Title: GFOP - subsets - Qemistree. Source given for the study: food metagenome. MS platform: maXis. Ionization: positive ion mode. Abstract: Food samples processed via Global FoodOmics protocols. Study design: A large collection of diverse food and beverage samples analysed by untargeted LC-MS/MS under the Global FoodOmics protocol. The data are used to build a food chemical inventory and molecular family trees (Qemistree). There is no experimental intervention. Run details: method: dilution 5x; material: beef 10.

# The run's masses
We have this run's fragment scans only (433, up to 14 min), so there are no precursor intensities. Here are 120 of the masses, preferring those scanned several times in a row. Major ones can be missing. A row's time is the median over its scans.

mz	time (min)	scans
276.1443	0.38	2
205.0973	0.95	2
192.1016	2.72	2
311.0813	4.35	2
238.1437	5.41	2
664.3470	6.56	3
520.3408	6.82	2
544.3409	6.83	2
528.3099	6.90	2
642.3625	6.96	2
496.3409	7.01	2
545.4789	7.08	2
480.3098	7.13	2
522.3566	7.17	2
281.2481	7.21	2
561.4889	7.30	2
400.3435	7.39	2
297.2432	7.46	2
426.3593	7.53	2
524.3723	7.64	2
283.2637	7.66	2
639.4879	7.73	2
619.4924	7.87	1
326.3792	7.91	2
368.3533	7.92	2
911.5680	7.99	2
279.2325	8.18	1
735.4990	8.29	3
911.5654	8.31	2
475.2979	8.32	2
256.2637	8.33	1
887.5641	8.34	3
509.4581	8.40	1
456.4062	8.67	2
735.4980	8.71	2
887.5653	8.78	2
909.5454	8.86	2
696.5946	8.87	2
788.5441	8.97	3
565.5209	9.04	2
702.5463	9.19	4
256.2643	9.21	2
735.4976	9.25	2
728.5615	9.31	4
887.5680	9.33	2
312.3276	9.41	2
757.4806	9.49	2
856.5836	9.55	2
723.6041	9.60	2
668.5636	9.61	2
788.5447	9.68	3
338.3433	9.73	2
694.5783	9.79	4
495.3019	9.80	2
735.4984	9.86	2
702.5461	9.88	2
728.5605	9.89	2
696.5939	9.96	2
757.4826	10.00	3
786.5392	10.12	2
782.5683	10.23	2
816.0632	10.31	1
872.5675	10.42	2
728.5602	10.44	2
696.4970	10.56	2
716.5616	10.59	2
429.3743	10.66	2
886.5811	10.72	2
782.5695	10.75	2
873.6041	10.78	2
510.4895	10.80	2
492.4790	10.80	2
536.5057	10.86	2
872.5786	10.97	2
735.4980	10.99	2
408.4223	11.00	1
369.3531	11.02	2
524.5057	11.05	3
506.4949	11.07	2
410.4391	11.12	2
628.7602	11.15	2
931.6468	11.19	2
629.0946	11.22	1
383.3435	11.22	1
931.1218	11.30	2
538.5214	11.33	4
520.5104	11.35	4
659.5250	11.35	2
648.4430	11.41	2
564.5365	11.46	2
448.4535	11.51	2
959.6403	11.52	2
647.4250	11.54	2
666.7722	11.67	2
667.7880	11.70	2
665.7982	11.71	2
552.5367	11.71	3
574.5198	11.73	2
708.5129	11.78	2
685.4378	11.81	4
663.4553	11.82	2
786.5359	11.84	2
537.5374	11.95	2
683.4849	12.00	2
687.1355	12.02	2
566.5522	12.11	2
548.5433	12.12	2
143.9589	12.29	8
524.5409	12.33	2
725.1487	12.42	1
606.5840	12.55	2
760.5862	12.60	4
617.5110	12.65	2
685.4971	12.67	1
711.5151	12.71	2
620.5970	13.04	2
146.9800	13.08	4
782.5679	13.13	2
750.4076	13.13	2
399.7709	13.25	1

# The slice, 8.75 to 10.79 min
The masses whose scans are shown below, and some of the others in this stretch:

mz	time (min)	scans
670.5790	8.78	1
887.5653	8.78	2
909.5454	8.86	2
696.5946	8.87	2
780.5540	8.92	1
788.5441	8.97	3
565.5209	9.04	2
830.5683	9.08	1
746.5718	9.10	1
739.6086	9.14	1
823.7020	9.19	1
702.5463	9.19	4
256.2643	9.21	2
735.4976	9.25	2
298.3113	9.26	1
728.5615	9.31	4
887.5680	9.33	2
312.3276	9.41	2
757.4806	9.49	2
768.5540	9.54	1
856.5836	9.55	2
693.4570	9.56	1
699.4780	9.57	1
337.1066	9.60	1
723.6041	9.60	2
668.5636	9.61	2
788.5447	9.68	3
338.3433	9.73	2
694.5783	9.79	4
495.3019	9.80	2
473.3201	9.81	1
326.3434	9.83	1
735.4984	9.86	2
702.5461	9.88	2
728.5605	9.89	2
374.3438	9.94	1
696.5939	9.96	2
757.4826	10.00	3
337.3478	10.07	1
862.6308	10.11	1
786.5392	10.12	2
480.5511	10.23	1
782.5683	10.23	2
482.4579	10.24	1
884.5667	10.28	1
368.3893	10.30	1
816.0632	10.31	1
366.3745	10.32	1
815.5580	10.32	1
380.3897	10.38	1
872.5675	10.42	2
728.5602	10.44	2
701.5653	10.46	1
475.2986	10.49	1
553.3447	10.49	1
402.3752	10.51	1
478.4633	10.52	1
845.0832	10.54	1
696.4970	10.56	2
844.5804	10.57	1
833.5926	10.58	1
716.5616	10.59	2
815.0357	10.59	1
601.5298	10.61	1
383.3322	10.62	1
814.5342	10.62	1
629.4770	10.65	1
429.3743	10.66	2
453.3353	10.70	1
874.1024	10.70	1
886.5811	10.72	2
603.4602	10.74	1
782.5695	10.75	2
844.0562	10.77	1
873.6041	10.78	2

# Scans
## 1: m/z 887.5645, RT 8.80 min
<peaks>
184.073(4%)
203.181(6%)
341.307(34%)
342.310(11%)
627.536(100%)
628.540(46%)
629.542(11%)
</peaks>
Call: Likely formula C47H83O13P ([M+H]+, ion C47H84O13P+).
Annotated peaks: 203.181: C15H23+ | 341.307: C21H41O3+ | 627.536: C41H71O4+

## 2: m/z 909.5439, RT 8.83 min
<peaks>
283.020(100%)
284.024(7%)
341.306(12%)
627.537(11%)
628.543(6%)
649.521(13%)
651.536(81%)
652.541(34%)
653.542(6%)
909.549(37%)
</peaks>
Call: Comes out with scan 1, and together they fit one molecule, C47H83O13P, as [M+H]+ there and [M+Na]+ here. A weak lead: PI 38:4, C47H83O13P, [M+Na]+.
Annotated peaks: 283.020: C6H13NaO9P+ | 341.306: C21H41O3+ | 627.537: C41H71O4+ | 909.549: C47H83NaO13P+ precursor

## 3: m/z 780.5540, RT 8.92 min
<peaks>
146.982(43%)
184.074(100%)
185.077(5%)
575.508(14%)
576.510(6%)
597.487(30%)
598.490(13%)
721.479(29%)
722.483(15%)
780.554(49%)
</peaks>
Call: Ion formula probably C42H80NNaO8P+. Likely class: Glycerophospholipids.
Annotated peaks: 146.982: C2H5NaO4P+ | 575.508: C40H65NO+• | 721.479: C39H71NaO8P+ loss of C3H9N | 780.554: C42H80NNaO8P+ precursor

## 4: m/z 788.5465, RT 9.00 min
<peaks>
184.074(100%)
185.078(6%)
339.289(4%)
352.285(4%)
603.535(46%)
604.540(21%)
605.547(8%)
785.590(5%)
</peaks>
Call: phosphatidylserine; PS 36:2; C42H78NO10P; [M+H]+. Sum composition; the individual chains are not resolved.
Annotated peaks: 339.289: C21H39O3+ | 603.535: C39H71O4+

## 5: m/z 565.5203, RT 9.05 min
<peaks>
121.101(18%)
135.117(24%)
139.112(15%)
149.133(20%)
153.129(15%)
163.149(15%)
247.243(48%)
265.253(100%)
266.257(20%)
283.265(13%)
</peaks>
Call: The ion is C36H69O4+. Likely class: Fatty Acyls.
Annotated peaks: 121.101: C9H13+ | 135.117: C10H15+ | 139.112: C9H15O+ | 149.133: C11H17+ | 153.129: C10H17O+ | 163.149: C12H19+ | 247.243: C18H31+ | 265.253: C18H33O+

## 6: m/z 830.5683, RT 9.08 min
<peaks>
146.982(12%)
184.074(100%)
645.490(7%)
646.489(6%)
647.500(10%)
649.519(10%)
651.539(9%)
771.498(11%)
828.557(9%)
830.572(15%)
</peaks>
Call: The ion is C46H82NNaO8P+. Likely class: Glycerophospholipids.
Annotated peaks: 146.982: C2H5NaO4P+ | 645.490: C43H65O4+ | 651.539: C43H71O4+ | 771.498: C43H73NaO8P+ loss of C3H9N | 830.572: C46H82NNaO8P+ precursor

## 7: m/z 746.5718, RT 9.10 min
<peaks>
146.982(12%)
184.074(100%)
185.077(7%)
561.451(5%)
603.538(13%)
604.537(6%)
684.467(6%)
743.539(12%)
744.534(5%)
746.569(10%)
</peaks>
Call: Likely formula C41H80NO8P ([M+H]+, ion C41H81NO8P+). Likely class: Glycerophospholipids.
Annotated peaks: 184.074: C5H15NO4P+ | 603.538: C39H71O4+ | 746.569: C41H81NO8P+ precursor

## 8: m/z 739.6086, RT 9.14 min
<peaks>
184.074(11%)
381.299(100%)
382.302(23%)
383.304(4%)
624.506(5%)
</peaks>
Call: The ion is C42H84NaO8+.
Annotated peaks: 381.299: C21H42NaO4+

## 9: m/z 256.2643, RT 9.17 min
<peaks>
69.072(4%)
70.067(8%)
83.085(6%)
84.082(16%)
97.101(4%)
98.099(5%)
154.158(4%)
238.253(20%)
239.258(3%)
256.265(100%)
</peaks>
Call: Likely formula C16H33NO ([M+H]+, ion C16H34NO+). This scan alone may not settle the call.
Annotated peaks: 83.085: C6H11+ | 84.082: C5H10N+ | 97.101: C7H13+ | 238.253: C16H32N+ loss of H2O | 256.265: C16H34NO+ precursor

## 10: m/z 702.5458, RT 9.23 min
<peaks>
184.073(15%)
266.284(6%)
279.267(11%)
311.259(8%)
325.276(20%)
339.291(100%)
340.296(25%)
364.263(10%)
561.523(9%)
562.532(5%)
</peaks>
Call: The ion is C39H77NO7P+.
Annotated peaks: 311.259: C19H35O3+ | 325.276: C20H37O3+ | 339.291: C21H39O3+ | 561.523: C37H69O3+ | 562.532: C33H73NO3P+

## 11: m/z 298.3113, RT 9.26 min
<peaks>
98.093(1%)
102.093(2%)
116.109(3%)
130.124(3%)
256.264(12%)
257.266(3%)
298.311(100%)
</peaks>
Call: Likely formula C19H39NO ([M+H]+, ion C19H40NO+). Likely class: Fatty Acyls.
Annotated peaks: 256.264: C16H34NO+ loss of C3H6 | 298.311: C19H40NO+ precursor

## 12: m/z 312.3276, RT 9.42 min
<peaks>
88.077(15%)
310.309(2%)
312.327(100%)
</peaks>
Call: The ion is C20H42NO+. This scan alone may not settle the call.

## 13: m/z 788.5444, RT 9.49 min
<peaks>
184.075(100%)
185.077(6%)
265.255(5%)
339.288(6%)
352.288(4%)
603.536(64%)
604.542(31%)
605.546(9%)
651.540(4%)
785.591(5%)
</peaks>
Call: [M+H]+ of PS 36:2, C42H78NO10P (rule-based lipid annotation).
Annotated peaks: 603.536: C39H71O4+

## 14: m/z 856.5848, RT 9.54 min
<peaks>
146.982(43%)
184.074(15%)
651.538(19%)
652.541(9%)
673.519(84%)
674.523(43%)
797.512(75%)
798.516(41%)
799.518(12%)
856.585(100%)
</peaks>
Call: A weak lead: PC 40:6, C48H84NO8P, [M+Na]+.
Annotated peaks: 146.982: C2H5NaO4P+ | 651.538: C43H71O4+ | 797.512: C45H75NaO8P+ loss of C3H9N | 798.516: C45H76NaO8P+• | 856.585: C48H84NNaO8P+ precursor

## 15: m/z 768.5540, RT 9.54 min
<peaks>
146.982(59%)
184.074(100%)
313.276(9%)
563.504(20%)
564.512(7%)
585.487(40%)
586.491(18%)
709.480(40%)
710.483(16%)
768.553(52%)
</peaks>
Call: Ion formula probably C43H79NO8P+.
Annotated peaks: 184.074: C5H15NO4P+ | 563.504: C36H67O4+ | 564.512: C32H71NO4P+ | 585.487: C38H65O4+ | 709.480: C40H70O8P+ loss of C3H9N | 768.553: C43H79NO8P+ precursor

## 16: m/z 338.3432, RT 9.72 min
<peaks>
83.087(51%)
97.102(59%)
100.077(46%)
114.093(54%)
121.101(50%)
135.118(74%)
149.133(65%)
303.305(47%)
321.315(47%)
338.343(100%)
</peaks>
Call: A weak lead: FA 22:1 amide, C22H43NO, [M+H]+.
Annotated peaks: 97.102: C7H13+ | 100.077: C5H10NO+ | 121.101: C9H13+ | 135.118: C10H15+ | 149.133: C11H17+ | 303.305: C22H39+ loss of H2O + NH3 | 321.315: C22H41O+ loss of NH3 | 338.343: C22H44NO+ precursor

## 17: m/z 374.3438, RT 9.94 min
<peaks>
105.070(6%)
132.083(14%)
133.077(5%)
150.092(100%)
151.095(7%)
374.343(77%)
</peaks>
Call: Ion formula probably C25H44NO+.
Annotated peaks: 105.070: C8H9+ | 150.092: C9H12NO+ | 374.343: C25H44NO+ precursor

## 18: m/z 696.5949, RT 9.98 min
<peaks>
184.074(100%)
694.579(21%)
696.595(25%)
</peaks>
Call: Formula candidates: C45H78NO4+, score 0.48. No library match.

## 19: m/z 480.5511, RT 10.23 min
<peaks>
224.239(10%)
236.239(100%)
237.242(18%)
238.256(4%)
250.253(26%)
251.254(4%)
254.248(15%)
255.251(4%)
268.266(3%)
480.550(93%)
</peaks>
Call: Formula candidates: C33H70N+, score 0.58. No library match.

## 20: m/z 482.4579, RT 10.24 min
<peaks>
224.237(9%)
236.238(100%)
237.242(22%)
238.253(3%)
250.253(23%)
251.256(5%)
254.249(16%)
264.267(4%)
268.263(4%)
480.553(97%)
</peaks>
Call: A weak lead: Cer 30:1;O2, C30H59NO3, [M+H]+.
Annotated peaks: 224.237: C15H30N+ | 236.238: C16H30N+ | 250.253: C17H32N+ | 254.249: C16H32NO+

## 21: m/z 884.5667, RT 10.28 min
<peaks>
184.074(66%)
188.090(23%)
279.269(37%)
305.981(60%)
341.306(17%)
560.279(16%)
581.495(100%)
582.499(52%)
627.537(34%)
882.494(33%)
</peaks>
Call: Likely formula C47H82NO12P ([M+H]+, ion C47H83NO12P+). This scan alone may not settle the call.
Ranked candidates for C47H82NO12P [M+H]+: CCC=CCC=CCC=CCC=CCC=CCCCC(=O)OC(COC=CCCCCCCCCCCCCCC)COP(=O)(O)OCCNCC1(O)OCC(O)C(O)C1O (in silico), p=0.12 | other, p=0.88
Annotated peaks: 184.074: C5H15NO4P+ | 279.269: C19H35O+ | 341.306: C21H41O3+ | 581.495: C39H65O3+ | 627.537: C41H71O4+

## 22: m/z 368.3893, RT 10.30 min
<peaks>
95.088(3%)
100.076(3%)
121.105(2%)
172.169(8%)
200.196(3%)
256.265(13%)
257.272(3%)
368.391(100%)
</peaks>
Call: The ion is C24H50NO+. This scan alone may not settle the call.
Annotated peaks: 100.076: C5H10NO+ | 256.265: C16H34NO+ | 368.391: C24H50NO+ precursor

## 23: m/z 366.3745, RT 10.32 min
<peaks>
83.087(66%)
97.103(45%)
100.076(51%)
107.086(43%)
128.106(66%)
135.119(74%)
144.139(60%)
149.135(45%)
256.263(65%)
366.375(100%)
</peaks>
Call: The ion is C24H48NO+. This scan alone may not settle the call.

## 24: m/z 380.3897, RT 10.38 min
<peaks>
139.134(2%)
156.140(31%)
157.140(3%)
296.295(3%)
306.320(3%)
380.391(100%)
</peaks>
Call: The ion is C25H50NO+. This scan alone may not settle the call.

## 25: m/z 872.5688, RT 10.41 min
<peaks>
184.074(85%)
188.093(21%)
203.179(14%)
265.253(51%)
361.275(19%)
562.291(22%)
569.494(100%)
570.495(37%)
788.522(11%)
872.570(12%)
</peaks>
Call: Ion formula probably C46H83NO12P+. This scan alone may not settle the call.
Annotated peaks: 184.074: C5H15NO4P+ | 188.093: C8H14NO4+ | 203.179: C15H23+ | 265.253: C18H33O+ | 361.275: C23H37O3+ | 562.291: C27H47O10P+• | 569.494: C38H65O3+ | 872.570: C46H83NO12P+ precursor

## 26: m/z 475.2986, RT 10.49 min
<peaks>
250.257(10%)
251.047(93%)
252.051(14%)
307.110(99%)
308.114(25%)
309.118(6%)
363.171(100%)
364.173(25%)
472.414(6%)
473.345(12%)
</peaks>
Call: Ion formula probably C28H44O4P+. Likely class: Organic phosphoric acids and derivatives. This scan alone may not settle the call.
Annotated peaks: 251.047: C12H12O4P+ | 307.110: C16H20O4P+

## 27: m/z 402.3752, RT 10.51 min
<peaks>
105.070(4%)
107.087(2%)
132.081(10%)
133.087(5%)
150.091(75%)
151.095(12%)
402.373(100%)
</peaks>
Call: Likely formula C27H47NO ([M+H]+, ion C27H48NO+).
Ranked candidates for C27H47NO [M+H]+: N-octadecyl-3-phenylpropanamide, CCCCCCCCCCCCCCCCCCNC(=O)CCc1ccccc1, p=0.18 | CCCCCCCCCCCCCCCCCCNC(=O)c1ccc(CC)cc1 (in silico), p=0.11 | other, p=0.71
Annotated peaks: 105.070: C8H9+ | 132.081: C9H10N+ | 150.091: C9H12NO+ | 402.373: C27H48NO+ precursor

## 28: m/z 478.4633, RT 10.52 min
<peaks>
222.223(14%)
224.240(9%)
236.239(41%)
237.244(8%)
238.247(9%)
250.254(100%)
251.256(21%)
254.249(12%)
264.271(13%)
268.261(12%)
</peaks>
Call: Formula candidates: C31H60NO2+, score 0.59. Under C31H60NO2+: assigned product ions: 254.249 C16H32NO+, 250.254 C17H32N+, 236.239 C16H30N+. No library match.

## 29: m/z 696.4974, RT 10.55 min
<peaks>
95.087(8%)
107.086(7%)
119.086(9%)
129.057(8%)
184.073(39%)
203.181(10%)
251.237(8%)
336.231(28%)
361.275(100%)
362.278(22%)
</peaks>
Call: The ion is C39H71NO7P+. Likely class: Glycerophospholipids.
Annotated peaks: 107.086: C8H11+ | 119.086: C9H11+ | 203.181: C15H23+ | 251.237: C17H31O+ | 336.231: C16H35NO4P+ | 361.275: C23H37O3+

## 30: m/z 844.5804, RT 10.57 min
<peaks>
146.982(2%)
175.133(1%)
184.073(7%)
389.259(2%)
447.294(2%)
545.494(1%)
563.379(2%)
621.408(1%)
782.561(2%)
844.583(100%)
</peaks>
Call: Ion formula probably C47H84NNaO8P+. Another ion of the same compound would help confirm this.
Annotated peaks: 146.982: C2H5NaO4P+ | 175.133: C9H19O3+ | 782.561: C46H80NaO6P+• | 844.583: C47H84NNaO8P+ precursor

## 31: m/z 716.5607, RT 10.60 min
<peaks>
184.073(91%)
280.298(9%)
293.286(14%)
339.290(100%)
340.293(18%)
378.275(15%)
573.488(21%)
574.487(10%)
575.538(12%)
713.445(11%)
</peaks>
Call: Ion formula probably C40H79NO7P+. Likely class: Glycerophospholipids. This scan alone may not settle the call.
Annotated peaks: 184.073: C5H15NO4P+ | 339.290: C21H39O3+ | 573.488: C37H65O4+

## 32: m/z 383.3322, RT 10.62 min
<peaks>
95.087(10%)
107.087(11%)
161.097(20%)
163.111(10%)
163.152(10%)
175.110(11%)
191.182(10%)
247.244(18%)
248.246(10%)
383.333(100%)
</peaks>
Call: Formula: undetermined. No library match.

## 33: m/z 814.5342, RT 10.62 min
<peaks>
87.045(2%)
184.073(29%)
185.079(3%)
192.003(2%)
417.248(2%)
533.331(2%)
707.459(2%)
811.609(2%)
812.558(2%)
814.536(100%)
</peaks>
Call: Ion formula probably C45H78NNaO8P+. Another ion of the same compound would help confirm this.
Annotated peaks: 192.003: C3H8NNaO5P+ | 814.536: C45H78NNaO8P+ precursor

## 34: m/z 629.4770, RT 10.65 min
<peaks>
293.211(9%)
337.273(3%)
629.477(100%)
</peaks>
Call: Ion formula probably C37H66NaO6+.
Annotated peaks: 293.211: C18H29O3+ | 629.477: C37H66NaO6+ precursor

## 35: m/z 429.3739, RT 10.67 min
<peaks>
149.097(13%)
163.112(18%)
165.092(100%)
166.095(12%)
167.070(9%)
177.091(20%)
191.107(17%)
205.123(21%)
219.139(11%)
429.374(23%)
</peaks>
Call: Likely formula C29H48O2 ([M+H]+, ion C29H49O2+).
Annotated peaks: 149.097: C10H13O+ | 163.112: C11H15O+ | 165.092: C10H13O2+ | 177.091: C11H13O2+ | 191.107: C12H15O2+ | 205.123: C13H17O2+ | 219.139: C14H19O2+ | 429.374: C29H49O2+ precursor

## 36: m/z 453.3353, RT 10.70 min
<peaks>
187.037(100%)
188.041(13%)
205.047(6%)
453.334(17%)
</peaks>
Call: Ion formula probably C28H46NaO3+.
Ranked candidates for C28H46O3 [M+Na]+: Cc1c(O)cc2c(c1C=O)OC(C)(CCCC(C)CCCC(C)CCCC(C)C)CC2, p=0.11 | Cc1cc(O)c(C=O)c2c1OC(C)(CCCC(C)CCCC(C)CCCC(C)C)CC2, p=0.10 | CC(=O)c1c(O)ccc2c1OC(C)(CCCC(C)CCCC(C)CCCC(C)C)CC2, p=0.06 | CC(=O)c1cc2c(cc1O)OC(C)(CCCC(C)CCCC(C)CCCC(C)C)CC2, p=0.04 | other, p=0.69
Annotated peaks: 187.037: C9H8NaO3+ | 453.334: C28H46NaO3+ precursor

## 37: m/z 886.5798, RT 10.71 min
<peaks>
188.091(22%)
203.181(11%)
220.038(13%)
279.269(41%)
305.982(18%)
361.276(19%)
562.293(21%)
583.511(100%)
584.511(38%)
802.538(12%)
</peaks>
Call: [M+H]+ of C47H84NO12P; a weak lead is CCCCCC=CCC=CCC=CCC=CCCCC(=O)OC(COC=CCCCCCCCCCCCCCC)COP(=O)(O)OCCNCC1(O)OCC(O)C(O)C1O or something close to it. Likely class: Glycerophospholipids.
Annotated peaks: 188.091: C8H14NO4+ | 220.038: C7H11NO5P+ | 279.269: C19H35O+ | 361.276: C23H37O3+ | 562.293: C27H47O10P+• | 583.511: C39H67O3+ | 802.538: C46H77NO8P+

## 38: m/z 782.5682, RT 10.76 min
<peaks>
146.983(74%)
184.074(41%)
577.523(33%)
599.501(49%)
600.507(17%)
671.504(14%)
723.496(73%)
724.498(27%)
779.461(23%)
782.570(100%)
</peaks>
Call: Lipid PC 34:1 (C42H82NO8P, [M+Na]+); chains and positions are not fixed.
Annotated peaks: 146.983: C2H5NaO4P+ | 599.501: C37H68NaO4+ | 671.504: C38H72O7P+ | 723.496: C39H73NaO8P+ loss of C3H9N | 782.570: C42H82NNaO8P+ precursor

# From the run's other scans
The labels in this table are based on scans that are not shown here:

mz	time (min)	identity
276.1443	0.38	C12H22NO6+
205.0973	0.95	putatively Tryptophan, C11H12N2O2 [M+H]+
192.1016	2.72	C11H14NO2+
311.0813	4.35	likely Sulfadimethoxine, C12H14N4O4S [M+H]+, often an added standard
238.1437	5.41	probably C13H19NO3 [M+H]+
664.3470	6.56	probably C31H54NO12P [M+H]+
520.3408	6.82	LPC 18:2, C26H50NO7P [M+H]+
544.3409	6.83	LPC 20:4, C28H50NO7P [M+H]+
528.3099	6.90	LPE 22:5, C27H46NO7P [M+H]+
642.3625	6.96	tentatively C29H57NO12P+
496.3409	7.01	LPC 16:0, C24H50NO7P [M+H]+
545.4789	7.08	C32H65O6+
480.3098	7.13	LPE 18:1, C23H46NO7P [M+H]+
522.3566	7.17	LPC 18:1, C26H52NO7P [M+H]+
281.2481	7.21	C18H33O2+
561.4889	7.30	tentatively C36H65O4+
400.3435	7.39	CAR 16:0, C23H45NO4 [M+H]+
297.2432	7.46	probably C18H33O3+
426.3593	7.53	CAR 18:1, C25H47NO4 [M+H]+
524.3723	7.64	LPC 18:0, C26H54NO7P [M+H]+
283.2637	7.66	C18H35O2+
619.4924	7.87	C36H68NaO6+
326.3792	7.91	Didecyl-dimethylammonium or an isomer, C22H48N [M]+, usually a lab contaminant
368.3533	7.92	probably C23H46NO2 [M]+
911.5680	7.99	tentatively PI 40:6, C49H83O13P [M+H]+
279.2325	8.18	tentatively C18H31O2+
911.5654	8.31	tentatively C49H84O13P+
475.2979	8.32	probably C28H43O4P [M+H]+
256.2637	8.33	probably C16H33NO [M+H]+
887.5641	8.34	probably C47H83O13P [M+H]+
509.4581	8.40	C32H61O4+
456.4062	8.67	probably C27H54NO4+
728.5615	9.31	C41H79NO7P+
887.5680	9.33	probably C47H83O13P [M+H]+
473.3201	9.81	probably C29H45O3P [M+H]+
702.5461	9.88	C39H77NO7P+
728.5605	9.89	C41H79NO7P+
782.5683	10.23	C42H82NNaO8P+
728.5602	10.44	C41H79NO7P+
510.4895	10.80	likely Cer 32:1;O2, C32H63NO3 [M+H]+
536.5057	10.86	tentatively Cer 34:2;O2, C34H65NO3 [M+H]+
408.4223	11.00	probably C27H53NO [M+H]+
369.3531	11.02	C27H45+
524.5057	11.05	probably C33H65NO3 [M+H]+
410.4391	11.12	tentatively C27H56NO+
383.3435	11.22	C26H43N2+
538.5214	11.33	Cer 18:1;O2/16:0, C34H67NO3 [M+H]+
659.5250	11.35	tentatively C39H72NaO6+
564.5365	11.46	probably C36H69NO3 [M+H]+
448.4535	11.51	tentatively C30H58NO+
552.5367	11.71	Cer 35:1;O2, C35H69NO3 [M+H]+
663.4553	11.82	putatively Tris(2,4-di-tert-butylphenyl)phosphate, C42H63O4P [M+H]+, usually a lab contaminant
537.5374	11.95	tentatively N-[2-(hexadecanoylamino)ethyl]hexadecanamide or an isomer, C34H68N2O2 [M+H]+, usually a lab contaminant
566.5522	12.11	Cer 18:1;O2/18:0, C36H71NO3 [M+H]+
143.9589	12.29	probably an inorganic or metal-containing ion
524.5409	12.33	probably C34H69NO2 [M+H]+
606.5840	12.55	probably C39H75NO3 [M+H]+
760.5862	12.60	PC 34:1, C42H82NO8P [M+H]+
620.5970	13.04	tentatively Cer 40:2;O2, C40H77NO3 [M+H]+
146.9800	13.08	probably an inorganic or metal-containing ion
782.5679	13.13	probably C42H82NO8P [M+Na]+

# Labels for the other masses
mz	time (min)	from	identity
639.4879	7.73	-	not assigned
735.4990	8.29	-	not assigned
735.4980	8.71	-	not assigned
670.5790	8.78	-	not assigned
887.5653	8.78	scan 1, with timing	probably [M+H]+ of the molecule that gives 909.5454 (tentatively PI 38:4)
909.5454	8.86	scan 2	tentatively PI 38:4, C47H83O13P [M+Na]+
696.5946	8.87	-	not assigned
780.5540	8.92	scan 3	tentatively C42H80NNaO8P+
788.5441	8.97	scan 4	PS 36:2, C42H78NO10P [M+H]+
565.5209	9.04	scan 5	C36H69O4+
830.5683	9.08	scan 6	C46H82NNaO8P+
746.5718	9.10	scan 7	probably C41H80NO8P [M+H]+
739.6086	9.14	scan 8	C42H84NaO8+
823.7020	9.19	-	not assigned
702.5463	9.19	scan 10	C39H77NO7P+
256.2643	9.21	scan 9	probably C16H33NO [M+H]+
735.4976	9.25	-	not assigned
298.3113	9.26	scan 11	probably C19H39NO [M+H]+
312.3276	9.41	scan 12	probably C20H42NO+
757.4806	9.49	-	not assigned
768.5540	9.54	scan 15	tentatively C43H79NO8P+
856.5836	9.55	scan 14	tentatively PC 40:6, C48H84NO8P [M+Na]+
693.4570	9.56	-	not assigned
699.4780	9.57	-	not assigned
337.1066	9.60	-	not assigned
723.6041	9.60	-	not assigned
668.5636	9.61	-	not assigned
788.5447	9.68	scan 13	PS 36:2, C42H78NO10P [M+H]+
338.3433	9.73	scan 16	tentatively FA 22:1 amide, C22H43NO [M+H]+, usually a lab contaminant
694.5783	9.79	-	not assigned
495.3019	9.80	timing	probably [M+Na]+ of the molecule that gives 473.3201 (C29H45O3P)
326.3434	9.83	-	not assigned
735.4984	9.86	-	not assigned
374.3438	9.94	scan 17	tentatively C25H44NO+
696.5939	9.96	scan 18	not assigned
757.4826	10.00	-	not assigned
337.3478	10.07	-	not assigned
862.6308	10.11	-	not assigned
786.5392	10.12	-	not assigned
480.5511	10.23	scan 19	not assigned
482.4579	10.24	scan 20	tentatively Cer 30:1;O2, C30H59NO3 [M+H]+
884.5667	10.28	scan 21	probably C47H82NO12P [M+H]+
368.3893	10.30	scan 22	probably C24H50NO+
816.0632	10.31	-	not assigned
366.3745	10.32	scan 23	probably C24H48NO+
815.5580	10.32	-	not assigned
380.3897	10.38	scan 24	probably C25H50NO+
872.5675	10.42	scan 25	tentatively C46H83NO12P+
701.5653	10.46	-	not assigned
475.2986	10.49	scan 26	tentatively C28H44O4P+
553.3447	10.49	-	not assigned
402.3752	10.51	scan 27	probably C27H47NO [M+H]+
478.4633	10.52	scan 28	not assigned
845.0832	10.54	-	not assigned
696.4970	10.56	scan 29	C39H71NO7P+
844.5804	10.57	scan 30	tentatively C47H84NNaO8P+
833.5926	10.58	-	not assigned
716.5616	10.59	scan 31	tentatively C40H79NO7P+
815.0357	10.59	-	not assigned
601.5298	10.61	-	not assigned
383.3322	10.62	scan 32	not assigned
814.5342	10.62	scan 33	tentatively C45H78NNaO8P+
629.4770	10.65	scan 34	tentatively C37H66NaO6+
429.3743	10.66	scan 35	probably C29H48O2 [M+H]+
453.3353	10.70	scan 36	tentatively C28H46NaO3+
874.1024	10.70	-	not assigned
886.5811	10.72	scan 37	tentatively CCCCCC=CCC=CCC=CCC=CCCCC(=O)OC(COC=CCCCCCCCCCCCCCC)COP(=O)(O)OCCNCC1(O)OCC(O)C(O)C1O or an isomer, C47H84NO12P [M+H]+
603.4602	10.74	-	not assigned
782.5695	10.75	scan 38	PC 34:1, C42H82NO8P [M+Na]+
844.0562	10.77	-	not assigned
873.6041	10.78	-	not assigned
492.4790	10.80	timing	probably [M+H-H2O]+ of the molecule that gives 510.4895 (likely Cer 32:1;O2)
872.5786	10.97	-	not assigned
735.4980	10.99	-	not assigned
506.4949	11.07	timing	probably [M+H-H2O]+ of the molecule that gives 524.5057 (C33H65NO3)
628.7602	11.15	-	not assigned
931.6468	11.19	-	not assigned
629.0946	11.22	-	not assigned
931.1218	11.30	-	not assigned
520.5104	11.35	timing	probably [M+H-H2O]+ of the molecule that gives 538.5214 (Cer 18:1;O2/16:0)
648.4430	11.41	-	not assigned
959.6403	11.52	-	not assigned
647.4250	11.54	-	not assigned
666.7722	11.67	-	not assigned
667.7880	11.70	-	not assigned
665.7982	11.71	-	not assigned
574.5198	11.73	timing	probably [M+Na]+ of the molecule that gives 552.5367 (Cer 35:1;O2)
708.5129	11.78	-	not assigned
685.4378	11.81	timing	probably [M+Na]+ of the molecule that gives 663.4553 (putatively Tris(2,4-di-tert-butylphenyl)phosphate), usually a lab contaminant
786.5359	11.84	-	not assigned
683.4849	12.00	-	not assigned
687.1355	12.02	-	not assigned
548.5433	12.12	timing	probably [M+H-H2O]+ of the molecule that gives 566.5522 (Cer 18:1;O2/18:0)
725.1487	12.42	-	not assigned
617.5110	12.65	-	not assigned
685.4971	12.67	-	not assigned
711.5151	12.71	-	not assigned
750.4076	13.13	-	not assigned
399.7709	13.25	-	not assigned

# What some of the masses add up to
- At 8.86 min, 2 masses probably come from one molecule, tentatively PI 38:4 (C47H83O13P): 909.5454 [M+Na]+ and 887.5653 [M+H]+.
- At 9.81 min, 2 masses probably come from one molecule, C29H45O3P: 473.3201 [M+H]+ and 495.3019 [M+Na]+.
- At 10.80 min, 2 masses probably come from one molecule, likely Cer 32:1;O2 (C32H63NO3): 510.4895 [M+H]+ and 492.4790 [M+H-H2O]+.
- At 11.05 min, 2 masses probably come from one molecule, C33H65NO3: 524.5057 [M+H]+ and 506.4949 [M+H-H2O]+.
- At 11.33 min, 2 masses probably come from one molecule, Cer 18:1;O2/16:0 (C34H67NO3): 538.5214 [M+H]+ and 520.5104 [M+H-H2O]+.
- At 11.71 min, 2 masses probably come from one molecule, Cer 35:1;O2 (C35H69NO3): 552.5367 [M+H]+ and 574.5198 [M+Na]+.
- At 11.82 min, 2 masses probably come from one molecule, putatively Tris(2,4-di-tert-butylphenyl)phosphate (C42H63O4P), usually a lab contaminant: 663.4553 [M+H]+ and 685.4378 [M+Na]+.
- At 12.11 min, 2 masses probably come from one molecule, Cer 18:1;O2/18:0 (C36H71NO3): 566.5522 [M+H]+ and 548.5433 [M+H-H2O]+.